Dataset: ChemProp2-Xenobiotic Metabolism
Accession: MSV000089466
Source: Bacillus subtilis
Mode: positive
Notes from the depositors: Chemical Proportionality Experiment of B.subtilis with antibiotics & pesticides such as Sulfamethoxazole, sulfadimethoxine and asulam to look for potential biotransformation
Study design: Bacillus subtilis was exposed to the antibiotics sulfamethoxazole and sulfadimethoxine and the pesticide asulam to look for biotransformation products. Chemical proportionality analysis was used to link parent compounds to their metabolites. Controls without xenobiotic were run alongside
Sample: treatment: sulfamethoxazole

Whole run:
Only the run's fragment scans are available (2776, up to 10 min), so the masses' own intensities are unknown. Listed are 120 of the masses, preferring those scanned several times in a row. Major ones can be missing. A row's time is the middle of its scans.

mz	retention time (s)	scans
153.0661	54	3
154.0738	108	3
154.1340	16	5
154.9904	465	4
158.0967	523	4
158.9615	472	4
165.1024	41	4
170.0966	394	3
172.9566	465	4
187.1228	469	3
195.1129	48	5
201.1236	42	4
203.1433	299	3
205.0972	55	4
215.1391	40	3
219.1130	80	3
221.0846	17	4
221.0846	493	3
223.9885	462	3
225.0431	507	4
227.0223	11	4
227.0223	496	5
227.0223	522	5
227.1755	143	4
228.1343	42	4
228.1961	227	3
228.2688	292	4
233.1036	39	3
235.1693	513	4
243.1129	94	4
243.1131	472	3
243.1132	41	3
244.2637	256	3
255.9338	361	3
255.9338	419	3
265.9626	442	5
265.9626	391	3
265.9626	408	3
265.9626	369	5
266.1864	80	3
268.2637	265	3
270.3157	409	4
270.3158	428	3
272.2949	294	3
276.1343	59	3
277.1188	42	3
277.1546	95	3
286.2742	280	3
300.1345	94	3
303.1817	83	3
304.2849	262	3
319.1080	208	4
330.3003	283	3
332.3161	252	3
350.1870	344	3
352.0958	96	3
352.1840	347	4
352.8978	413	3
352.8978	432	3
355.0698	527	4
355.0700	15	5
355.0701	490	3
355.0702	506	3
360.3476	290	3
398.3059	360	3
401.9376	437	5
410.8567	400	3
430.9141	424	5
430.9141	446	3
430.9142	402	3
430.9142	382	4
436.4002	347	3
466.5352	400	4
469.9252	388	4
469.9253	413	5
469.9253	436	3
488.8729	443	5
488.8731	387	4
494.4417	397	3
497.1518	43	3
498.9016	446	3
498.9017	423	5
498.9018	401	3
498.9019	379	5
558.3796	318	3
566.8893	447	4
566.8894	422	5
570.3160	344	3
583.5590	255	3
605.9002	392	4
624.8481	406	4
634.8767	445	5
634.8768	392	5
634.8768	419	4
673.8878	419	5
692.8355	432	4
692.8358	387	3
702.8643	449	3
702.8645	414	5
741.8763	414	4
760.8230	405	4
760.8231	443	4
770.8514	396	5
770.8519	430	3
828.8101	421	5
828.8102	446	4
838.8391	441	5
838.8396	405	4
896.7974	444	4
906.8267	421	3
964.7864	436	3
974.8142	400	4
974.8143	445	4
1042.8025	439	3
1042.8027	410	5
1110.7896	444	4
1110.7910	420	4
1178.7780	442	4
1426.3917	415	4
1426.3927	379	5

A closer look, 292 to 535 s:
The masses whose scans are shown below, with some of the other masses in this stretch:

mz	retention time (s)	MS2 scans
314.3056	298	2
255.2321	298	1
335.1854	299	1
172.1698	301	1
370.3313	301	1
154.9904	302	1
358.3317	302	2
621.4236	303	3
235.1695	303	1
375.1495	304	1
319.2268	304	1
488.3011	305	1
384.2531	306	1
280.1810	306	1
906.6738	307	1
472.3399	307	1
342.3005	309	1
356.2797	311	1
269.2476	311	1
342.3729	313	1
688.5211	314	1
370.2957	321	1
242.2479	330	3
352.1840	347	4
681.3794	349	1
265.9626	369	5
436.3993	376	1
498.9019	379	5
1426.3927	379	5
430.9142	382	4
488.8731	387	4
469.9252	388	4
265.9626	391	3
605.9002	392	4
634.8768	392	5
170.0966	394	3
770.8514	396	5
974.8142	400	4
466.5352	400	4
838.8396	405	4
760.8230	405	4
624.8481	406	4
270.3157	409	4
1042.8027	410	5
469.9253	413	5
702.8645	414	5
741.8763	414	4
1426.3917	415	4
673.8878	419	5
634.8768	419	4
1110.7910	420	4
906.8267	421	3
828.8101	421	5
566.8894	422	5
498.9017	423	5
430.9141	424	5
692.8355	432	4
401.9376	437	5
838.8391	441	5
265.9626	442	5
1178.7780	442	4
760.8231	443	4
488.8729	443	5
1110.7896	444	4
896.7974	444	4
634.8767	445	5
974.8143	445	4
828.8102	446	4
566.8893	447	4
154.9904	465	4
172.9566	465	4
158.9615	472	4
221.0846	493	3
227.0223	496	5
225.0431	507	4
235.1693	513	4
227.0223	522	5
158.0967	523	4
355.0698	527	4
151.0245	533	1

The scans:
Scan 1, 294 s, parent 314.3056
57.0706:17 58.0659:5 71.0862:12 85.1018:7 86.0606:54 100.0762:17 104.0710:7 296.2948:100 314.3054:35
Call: Ion C19H40NO2+, likely [M+H]+ of C19H39NO2; structure open.
Peak formulas, by exact mass:
314.3054: precursor
296.2948: C19H38NO+
104.0710: C4H10NO2+
100.0762: C5H10NO+
86.0606: C4H8NO+
85.1018: C6H13+
71.0862: C5H11+
58.0659: C3H8N+
57.0706: C4H9+

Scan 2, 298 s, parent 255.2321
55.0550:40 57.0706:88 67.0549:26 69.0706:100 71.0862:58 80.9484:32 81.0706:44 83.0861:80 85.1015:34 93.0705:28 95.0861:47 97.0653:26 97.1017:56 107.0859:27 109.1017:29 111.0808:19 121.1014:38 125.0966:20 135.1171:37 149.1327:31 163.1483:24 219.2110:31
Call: Ion formula C16H31O2+; adduct and structure open. Class: Fatty Acyls.
Peak formulas, by exact mass:
219.2110: C16H27+
135.1171: C10H15+
125.0966: C8H13O+
121.1014: C9H13+
111.0808: C7H11O+
109.1017: C8H13+
107.0859: C8H11+
97.1017: C7H13+
97.0653: C6H9O+
95.0861: C7H11+
93.0705: C7H9+
85.1015: C6H13+
83.0861: C6H11+
81.0706: C6H9+
71.0862: C5H11+
69.0706: C5H9+
67.0549: C5H7+
57.0706: C4H9+
55.0550: C4H7+

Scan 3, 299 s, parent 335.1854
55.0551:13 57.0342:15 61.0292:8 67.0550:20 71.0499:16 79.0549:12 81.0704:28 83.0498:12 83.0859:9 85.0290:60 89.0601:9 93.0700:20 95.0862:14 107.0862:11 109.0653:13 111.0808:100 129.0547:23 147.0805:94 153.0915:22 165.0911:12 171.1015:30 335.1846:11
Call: Ion formula C19H27O5+; adduct and structure open.
Peak formulas, by exact mass:
335.1846: precursor
171.1015: C9H15O3+
165.0911: C10H13O2+
153.0915: C9H13O2+
147.0805: C10H11O+
129.0547: C6H9O3+
111.0808: C7H11O+
109.0653: C7H9O+
107.0862: C8H11+
95.0862: C7H11+
93.0700: C7H9+
85.0290: C4H5O2+
83.0859: C6H11+
83.0498: C5H7O+
81.0704: C6H9+
79.0549: C6H7+
71.0499: C4H7O+
67.0550: C5H7+
61.0292: C2H5O2+
57.0342: C3H5O+
55.0551: C4H7+

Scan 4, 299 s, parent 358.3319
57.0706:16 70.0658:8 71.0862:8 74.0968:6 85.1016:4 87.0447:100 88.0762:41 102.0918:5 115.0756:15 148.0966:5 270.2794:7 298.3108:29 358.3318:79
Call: Best ion formula, uncertain: C21H44NO3+.
Peak formulas, by exact mass:
358.3318: precursor
298.3108: C19H40NO+
270.2794: C17H36NO+
148.0966: C6H14NO3+
115.0756: C6H11O2+
102.0918: C5H12NO+
88.0762: C4H10NO+
87.0447: C4H7O2+
85.1016: C6H13+
74.0968: C4H12N+
71.0862: C5H11+
70.0658: C4H8N+
57.0706: C4H9+
Ranked candidates for C21H43NO3 [M+H]+:
0.10 CCCCCCCCCCCCCCCN(CCO)CCOC(C)=O (in silico)
0.90 none of these

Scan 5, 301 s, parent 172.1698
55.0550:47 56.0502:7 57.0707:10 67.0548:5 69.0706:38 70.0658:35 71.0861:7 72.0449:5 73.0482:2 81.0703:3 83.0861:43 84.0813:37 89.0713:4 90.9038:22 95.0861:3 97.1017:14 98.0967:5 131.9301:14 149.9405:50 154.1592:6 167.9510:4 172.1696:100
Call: Ion C10H22NO+, likely [M+H]+ of C10H21NO; structure open.
Peak formulas, by exact mass:
172.1696: precursor
154.1592: C10H20N+
98.0967: C6H12N+
97.1017: C7H13+
95.0861: C7H11+
84.0813: C5H10N+
83.0861: C6H11+
81.0703: C6H9+
72.0449: C3H6NO+
71.0861: C5H11+
70.0658: C4H8N+
69.0706: C5H9+
67.0548: C5H7+
57.0707: C4H9+
56.0502: C3H6N+
55.0550: C4H7+

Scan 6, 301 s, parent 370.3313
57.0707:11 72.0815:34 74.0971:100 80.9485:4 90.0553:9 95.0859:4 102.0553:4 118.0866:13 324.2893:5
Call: Ion C22H44NO3+, likely [M+H]+ of C22H43NO3; structure open. Class: Carboxylic acids and derivatives.
Peak formulas, by exact mass:
118.0866: C5H12NO2+
90.0553: C3H8NO2+
74.0971: C4H12N+
72.0815: C4H10N+
57.0707: C4H9+

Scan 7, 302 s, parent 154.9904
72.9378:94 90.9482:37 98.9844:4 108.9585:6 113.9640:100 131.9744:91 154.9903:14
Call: Reads as inorganic or metal-containing ion.

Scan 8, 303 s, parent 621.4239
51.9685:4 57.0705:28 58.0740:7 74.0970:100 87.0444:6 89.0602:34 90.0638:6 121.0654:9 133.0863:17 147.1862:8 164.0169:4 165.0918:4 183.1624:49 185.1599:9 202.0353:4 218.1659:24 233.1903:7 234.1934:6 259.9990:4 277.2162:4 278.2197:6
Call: By mass alone: 133.0863 C6H13O3+, 121.0654 C8H9O+, 89.0602 C4H9O2+, 87.0444 C4H7O2+, 74.0970 C4H12N+.

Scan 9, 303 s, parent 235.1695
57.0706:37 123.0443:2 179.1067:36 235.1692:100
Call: Tentatively 3,5-Ditert-butyl-4-hydroxybenzaldehyde, CC(C)(C)c1cc(C=O)cc(C(C)(C)C)c1O or a related isomer (C15H22O2, [M+H]+).
Peak formulas, by exact mass:
235.1692: precursor
179.1067: C11H15O2+
123.0443: C7H7O2+
57.0706: C4H9+
Ranked candidates for C15H22O2 [M+H]+:
0.44 3,5-Ditert-butyl-4-hydroxybenzaldehyde, CC(C)(C)c1cc(C=O)cc(C(C)(C)C)c1O
0.06 3,5-Di-tert-butylsalicylaldehyde, CC(C)(C)c1cc(C=O)c(O)c(C(C)(C)C)c1
0.50 none of these

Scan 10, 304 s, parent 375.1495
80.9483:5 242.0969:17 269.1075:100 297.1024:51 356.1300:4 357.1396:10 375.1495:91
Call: Ion C26H19N2O+, likely [M+H]+ of C26H18N2O; structure open.
Peak formulas, by exact mass:
375.1495: precursor
357.1396: C26H17N2+
297.1024: C20H13N2O+
269.1075: C19H13N2+
242.0969: C18H12N+

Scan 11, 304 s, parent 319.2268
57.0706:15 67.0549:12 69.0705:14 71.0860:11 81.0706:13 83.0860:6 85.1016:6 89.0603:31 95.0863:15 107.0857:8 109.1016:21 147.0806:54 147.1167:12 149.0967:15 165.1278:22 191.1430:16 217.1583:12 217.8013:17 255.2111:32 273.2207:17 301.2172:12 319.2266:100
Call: Ion C20H31O3+, likely [M+H]+ of C20H30O3; structure open.
Peak formulas, by exact mass:
319.2266: precursor
301.2172: C20H29O2+
255.2111: C19H27+
217.1583: C15H21O+
191.1430: C13H19O+
165.1278: C11H17O+
149.0967: C10H13O+
147.1167: C11H15+
147.0806: C10H11O+
109.1016: C8H13+
107.0857: C8H11+
95.0863: C7H11+
85.1016: C6H13+
83.0860: C6H11+
81.0706: C6H9+
71.0860: C5H11+
69.0705: C5H9+
67.0549: C5H7+
57.0706: C4H9+
Ranked candidates for C20H30O3 [M+H]+:
0.23 Steviol, C=C1CC23CCC4C(C)(C(=O)O)CCCC4(C)C2CCC1(O)C3
0.16 Isosteviol, CC12CCC3C(CCC4C(C)(C(=O)O)CCCC34C)(CC1=O)C2
0.04 C=CC1(C)CCC2C(=C(O)CC3C(C)(C(=O)O)CCCC23C)C1
0.57 none of these

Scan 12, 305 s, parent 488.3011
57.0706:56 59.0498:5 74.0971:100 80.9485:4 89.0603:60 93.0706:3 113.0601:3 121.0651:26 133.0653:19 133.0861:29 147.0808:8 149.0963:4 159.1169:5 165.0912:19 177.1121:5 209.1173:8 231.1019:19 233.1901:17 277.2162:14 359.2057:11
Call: By mass alone: 159.1169 C12H15+, 133.0861 C6H13O3+, 121.0651 C8H9O+, 89.0603 C4H9O2+, 59.0498 C3H7O+.

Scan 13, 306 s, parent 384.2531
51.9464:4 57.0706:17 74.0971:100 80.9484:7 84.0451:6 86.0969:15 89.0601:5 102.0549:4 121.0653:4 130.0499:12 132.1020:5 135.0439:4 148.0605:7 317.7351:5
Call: [M+H]+ of C24H33NO3; probably guineensine, CC(C)CNC(=O)C=CC=CCCCCCCC=Cc1ccc2c(c1)OCO2 or a near isomer.
Peak formulas, by exact mass:
135.0439: C8H7O2+
132.1020: C6H14NO2+
130.0499: C5H8NO3+
121.0653: C8H9O+
102.0549: C4H8NO2+
86.0969: C5H12N+
84.0451: C4H6NO+
74.0971: C4H12N+
57.0706: C4H9+
Ranked candidates for C24H33NO3 [M+H]+:
0.50 guineensine, CC(C)CNC(=O)C=CC=CCCCCCCC=Cc1ccc2c(c1)OCO2
0.50 none of these

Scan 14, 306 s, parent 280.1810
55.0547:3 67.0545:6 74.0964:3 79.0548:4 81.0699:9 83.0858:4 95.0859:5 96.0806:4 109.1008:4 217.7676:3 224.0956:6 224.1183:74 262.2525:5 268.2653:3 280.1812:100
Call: Ion formula C18H22N3+; adduct and structure open.
Peak formulas, by exact mass:
280.1812: precursor
224.1183: C14H14N3+
109.1008: C8H13+
96.0806: C6H10N+
95.0859: C7H11+
83.0858: C6H11+
81.0699: C6H9+
79.0548: C6H7+
74.0964: C4H12N+
67.0545: C5H7+
55.0547: C4H7+

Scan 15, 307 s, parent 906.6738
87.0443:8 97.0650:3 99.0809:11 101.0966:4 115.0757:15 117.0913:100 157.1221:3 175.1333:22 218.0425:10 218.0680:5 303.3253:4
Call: [M+NH4]+ of C45H92O16, probably CC(O)COC(C)COC(C)COC(C)COC(C)COC(C)COC(C)COC(C)COC(C)COC(C)COC(C)COC(C)COC(C)COC(C)COC(C)CO. Class: Organooxygen compounds.
Peak formulas, by exact mass:
218.0425: C8H10O7+•
175.1333: C9H19O3+
117.0913: C6H13O2+
115.0757: C6H11O2+
101.0966: C6H13O+
99.0809: C6H11O+
87.0443: C4H7O2+
Ranked candidates for C45H92O16 [M+NH4]+:
0.76 CC(O)COC(C)COC(C)COC(C)COC(C)COC(C)COC(C)COC(C)COC(C)COC(C)COC(C)COC(C)COC(C)COC(C)COC(C)CO
0.24 none of these

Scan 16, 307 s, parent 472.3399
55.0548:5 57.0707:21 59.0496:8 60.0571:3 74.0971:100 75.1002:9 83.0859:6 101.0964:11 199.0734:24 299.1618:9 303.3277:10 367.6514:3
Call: By mass alone: 101.0964 C6H13O+, 83.0859 C6H11+, 59.0496 C3H7O+.

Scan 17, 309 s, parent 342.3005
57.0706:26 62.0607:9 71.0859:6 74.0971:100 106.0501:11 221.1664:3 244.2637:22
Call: Ion C20H40NO3+, likely [M+H]+ of C20H39NO3; structure open.
Peak formulas, by exact mass:
244.2637: C15H34NO+
106.0501: C3H8NO3+
74.0971: C4H12N+
71.0859: C5H11+
62.0607: C2H8NO+
57.0706: C4H9+

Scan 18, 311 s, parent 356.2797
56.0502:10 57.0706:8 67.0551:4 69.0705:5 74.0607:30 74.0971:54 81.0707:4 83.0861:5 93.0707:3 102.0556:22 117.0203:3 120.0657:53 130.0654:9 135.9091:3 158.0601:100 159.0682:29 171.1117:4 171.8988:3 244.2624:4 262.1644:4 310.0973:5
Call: Ion formula C20H38NO4+; adduct and structure open. Class: Carboxylic acids and derivatives.
Peak formulas, by exact mass:
130.0654: C9H8N+
120.0657: C4H10NO3+
102.0556: C4H8NO2+
83.0861: C6H11+
81.0707: C6H9+
74.0971: C4H12N+
74.0607: C3H8NO+
69.0705: C5H9+
57.0706: C4H9+
56.0502: C3H6N+

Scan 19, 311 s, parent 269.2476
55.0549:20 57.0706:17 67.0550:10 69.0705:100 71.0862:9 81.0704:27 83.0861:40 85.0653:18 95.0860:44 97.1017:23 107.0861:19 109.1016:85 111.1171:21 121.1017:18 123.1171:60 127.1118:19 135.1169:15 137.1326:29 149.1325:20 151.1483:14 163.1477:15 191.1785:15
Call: Ion C17H33O2+, likely [M+H]+ of C17H32O2; structure open.
Peak formulas, by exact mass:
151.1483: C11H19+
137.1326: C10H17+
135.1169: C10H15+
127.1118: C8H15O+
123.1171: C9H15+
121.1017: C9H13+
111.1171: C8H15+
109.1016: C8H13+
107.0861: C8H11+
97.1017: C7H13+
95.0860: C7H11+
85.0653: C5H9O+
83.0861: C6H11+
81.0704: C6H9+
71.0862: C5H11+
69.0705: C5H9+
67.0550: C5H7+
57.0706: C4H9+
55.0549: C4H7+
Ranked candidates for C17H32O2 [M+H]+:
0.16 CC(O)CC1C(C)(O)CCC2C(C)(C)CCCC21C
0.84 none of these

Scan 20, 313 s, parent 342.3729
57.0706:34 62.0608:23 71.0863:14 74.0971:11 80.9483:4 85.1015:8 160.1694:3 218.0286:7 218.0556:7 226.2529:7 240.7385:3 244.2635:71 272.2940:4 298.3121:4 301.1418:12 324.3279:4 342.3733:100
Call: Best ion formula, uncertain: C22H48NO+.
Peak formulas, by exact mass:
342.3733: precursor
298.3121: C19H40NO+
244.2635: C15H34NO+
226.2529: C15H32N+
160.1694: C9H22NO+
85.1015: C6H13+
74.0971: C4H12N+
71.0863: C5H11+
62.0608: C2H8NO+
57.0706: C4H9+

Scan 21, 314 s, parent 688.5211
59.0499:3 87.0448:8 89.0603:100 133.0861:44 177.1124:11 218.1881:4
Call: Ion C34H74NO12+, likely [M+NH4]+ of C34H70O12; structure open. Class: Organooxygen compounds.
Peak formulas, by exact mass:
177.1124: C8H17O4+
133.0861: C6H13O3+
89.0603: C4H9O2+
87.0448: C4H7O2+
Ranked candidates for C34H70O12 [M+NH4]+:
0.36 CCCCCCCCCCCCOCCOCCOCCOCCOCCOCCOCCOCCOCCOCCOCCO
0.04 CCCCCCCCCCC(C)OCCOCCOCCOCCOCCOCCOCCOCCOCCOCCOCCO (in silico)
0.60 none of these

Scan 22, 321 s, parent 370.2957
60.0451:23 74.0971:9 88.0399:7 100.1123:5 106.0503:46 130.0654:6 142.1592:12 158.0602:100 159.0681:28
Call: Ion formula C21H40NO4+; adduct and structure open.

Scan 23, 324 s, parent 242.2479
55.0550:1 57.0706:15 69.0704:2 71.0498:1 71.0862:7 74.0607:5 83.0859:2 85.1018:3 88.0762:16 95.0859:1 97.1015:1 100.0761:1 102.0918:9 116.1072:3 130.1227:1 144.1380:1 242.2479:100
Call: Tentatively Pentadecanamide, CCCCCCCCCCCCCCC(N)=O or a related isomer (C15H31NO, [M+H]+). Class: Fatty Acyls.
Peak formulas, by exact mass:
242.2479: precursor
130.1227: C7H16NO+
116.1072: C6H14NO+
102.0918: C5H12NO+
100.0761: C5H10NO+
97.1015: C7H13+
95.0859: C7H11+
88.0762: C4H10NO+
85.1018: C6H13+
83.0859: C6H11+
74.0607: C3H8NO+
71.0862: C5H11+
71.0498: C4H7O+
69.0704: C5H9+
57.0706: C4H9+
55.0550: C4H7+
Ranked candidates for C15H31NO [M+H]+:
0.29 Pentadecanamide, CCCCCCCCCCCCCCC(N)=O
0.71 none of these

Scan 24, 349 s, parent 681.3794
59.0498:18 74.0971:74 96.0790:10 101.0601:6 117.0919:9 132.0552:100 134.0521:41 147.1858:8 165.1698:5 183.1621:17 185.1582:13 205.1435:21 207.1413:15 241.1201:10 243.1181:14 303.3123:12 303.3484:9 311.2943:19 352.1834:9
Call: By mass alone: 101.0601 C5H9O2+, 74.0971 C4H12N+.

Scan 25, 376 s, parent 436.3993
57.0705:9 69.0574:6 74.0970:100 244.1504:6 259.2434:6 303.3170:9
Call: By mass alone: 74.0970 C4H12N+, 57.0705 C4H9+.

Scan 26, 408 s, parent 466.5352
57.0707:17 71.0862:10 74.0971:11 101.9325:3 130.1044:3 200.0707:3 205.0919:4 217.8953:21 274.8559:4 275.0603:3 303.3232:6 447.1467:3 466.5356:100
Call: Ion formula C32H68N+; adduct and structure open. This scan alone may not settle the call.

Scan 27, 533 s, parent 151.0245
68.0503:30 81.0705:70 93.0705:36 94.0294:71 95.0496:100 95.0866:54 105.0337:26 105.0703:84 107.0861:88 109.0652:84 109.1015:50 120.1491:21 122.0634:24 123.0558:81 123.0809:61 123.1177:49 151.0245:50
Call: Not annotated.

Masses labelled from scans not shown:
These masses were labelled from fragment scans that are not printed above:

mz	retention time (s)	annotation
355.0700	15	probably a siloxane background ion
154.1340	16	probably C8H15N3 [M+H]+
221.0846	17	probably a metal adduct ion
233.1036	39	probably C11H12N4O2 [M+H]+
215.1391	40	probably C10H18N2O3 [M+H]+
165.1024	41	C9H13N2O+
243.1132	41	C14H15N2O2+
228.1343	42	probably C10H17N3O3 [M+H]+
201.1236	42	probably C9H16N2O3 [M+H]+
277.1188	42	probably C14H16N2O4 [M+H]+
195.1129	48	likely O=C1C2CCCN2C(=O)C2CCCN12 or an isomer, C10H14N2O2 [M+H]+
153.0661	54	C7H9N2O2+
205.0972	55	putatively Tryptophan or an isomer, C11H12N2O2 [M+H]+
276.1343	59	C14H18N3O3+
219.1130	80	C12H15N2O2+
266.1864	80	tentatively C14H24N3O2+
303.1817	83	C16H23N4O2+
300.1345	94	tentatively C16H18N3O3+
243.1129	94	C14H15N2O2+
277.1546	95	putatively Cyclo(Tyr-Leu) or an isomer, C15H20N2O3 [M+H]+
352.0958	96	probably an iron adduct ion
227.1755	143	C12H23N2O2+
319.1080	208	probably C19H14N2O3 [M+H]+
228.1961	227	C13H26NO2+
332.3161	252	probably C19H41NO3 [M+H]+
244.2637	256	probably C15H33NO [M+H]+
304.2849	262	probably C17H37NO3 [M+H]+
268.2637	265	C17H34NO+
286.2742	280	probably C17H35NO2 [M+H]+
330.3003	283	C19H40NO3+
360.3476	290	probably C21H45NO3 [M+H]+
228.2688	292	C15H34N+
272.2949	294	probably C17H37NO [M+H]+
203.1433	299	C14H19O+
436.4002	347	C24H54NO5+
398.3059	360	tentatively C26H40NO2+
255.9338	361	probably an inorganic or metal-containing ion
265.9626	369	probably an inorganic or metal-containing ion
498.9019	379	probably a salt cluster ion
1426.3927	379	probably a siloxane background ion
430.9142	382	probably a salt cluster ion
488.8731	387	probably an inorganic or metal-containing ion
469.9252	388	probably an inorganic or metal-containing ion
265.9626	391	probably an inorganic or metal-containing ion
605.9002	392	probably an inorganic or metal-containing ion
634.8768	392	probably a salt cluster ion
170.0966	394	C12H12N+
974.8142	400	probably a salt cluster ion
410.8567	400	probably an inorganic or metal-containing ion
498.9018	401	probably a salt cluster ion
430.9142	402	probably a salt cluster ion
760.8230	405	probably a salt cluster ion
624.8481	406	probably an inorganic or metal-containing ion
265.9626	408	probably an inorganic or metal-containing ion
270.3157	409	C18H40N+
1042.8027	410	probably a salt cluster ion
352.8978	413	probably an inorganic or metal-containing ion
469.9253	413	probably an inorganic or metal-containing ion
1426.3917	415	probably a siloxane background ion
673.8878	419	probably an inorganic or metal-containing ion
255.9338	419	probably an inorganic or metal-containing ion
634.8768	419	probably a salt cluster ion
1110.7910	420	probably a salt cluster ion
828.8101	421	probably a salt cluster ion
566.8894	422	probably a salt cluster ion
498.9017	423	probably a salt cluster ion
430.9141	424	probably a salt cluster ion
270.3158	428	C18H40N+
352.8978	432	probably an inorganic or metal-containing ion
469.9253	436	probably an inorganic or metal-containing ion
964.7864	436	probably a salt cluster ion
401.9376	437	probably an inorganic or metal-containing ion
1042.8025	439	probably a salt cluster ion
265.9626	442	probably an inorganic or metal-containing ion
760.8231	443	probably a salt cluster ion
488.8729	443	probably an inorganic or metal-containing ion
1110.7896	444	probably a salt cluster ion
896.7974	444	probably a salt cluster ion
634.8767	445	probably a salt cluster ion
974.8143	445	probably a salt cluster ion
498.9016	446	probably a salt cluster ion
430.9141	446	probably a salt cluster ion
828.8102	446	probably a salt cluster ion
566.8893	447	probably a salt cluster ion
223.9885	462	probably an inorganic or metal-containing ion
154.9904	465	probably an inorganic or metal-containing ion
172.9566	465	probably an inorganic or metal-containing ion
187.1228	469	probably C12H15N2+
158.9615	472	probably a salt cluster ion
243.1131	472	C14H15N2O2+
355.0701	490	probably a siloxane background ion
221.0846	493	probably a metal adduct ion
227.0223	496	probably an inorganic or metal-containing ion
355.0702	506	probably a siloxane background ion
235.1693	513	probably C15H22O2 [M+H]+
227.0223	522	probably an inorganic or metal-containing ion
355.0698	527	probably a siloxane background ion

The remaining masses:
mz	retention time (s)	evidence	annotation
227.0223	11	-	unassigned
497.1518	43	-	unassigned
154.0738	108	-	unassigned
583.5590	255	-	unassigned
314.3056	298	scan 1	probably C19H39NO2 [M+H]+
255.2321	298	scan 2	C16H31O2+
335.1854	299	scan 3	C19H27O5+
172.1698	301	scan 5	probably C10H21NO [M+H]+
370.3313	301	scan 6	probably C22H43NO3 [M+H]+
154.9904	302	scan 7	probably an inorganic or metal-containing ion
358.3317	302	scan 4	tentatively C21H44NO3+
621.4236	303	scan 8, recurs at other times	unassigned (perhaps background, or a peak's tail)
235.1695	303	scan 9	tentatively 3,5-Ditert-butyl-4-hydroxybenzaldehyde or an isomer, C15H22O2 [M+H]+, usually a lab contaminant
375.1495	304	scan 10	probably C26H18N2O [M+H]+
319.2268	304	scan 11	probably C20H30O3 [M+H]+
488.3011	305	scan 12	unassigned
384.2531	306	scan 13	likely guineensine or an isomer, C24H33NO3 [M+H]+
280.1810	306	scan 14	C18H22N3+
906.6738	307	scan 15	likely CC(O)COC(C)COC(C)COC(C)COC(C)COC(C)COC(C)COC(C)COC(C)COC(C)COC(C)COC(C)COC(C)COC(C)COC(C)CO, C45H92O16 [M+NH4]+, usually a lab contaminant
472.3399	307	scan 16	unassigned
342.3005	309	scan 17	probably C20H39NO3 [M+H]+
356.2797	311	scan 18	C20H38NO4+
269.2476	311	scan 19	probably C17H32O2 [M+H]+
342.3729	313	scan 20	tentatively C22H48NO+
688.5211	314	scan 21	probably C34H70O12 [M+NH4]+, in a PEG-type series, so probably a contaminant
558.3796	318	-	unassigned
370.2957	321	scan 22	probably C21H40NO4+
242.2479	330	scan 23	tentatively Pentadecanamide or an isomer, C15H31NO [M+H]+
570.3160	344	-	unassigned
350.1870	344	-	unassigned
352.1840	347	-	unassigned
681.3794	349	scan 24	unassigned
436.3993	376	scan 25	unassigned
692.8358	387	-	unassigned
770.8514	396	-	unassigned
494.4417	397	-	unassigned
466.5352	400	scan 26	probably C32H68N+
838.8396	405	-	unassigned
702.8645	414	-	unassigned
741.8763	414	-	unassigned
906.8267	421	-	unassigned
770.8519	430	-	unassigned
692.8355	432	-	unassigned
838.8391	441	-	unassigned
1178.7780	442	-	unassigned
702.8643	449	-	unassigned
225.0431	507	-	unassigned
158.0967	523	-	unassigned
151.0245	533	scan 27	unassigned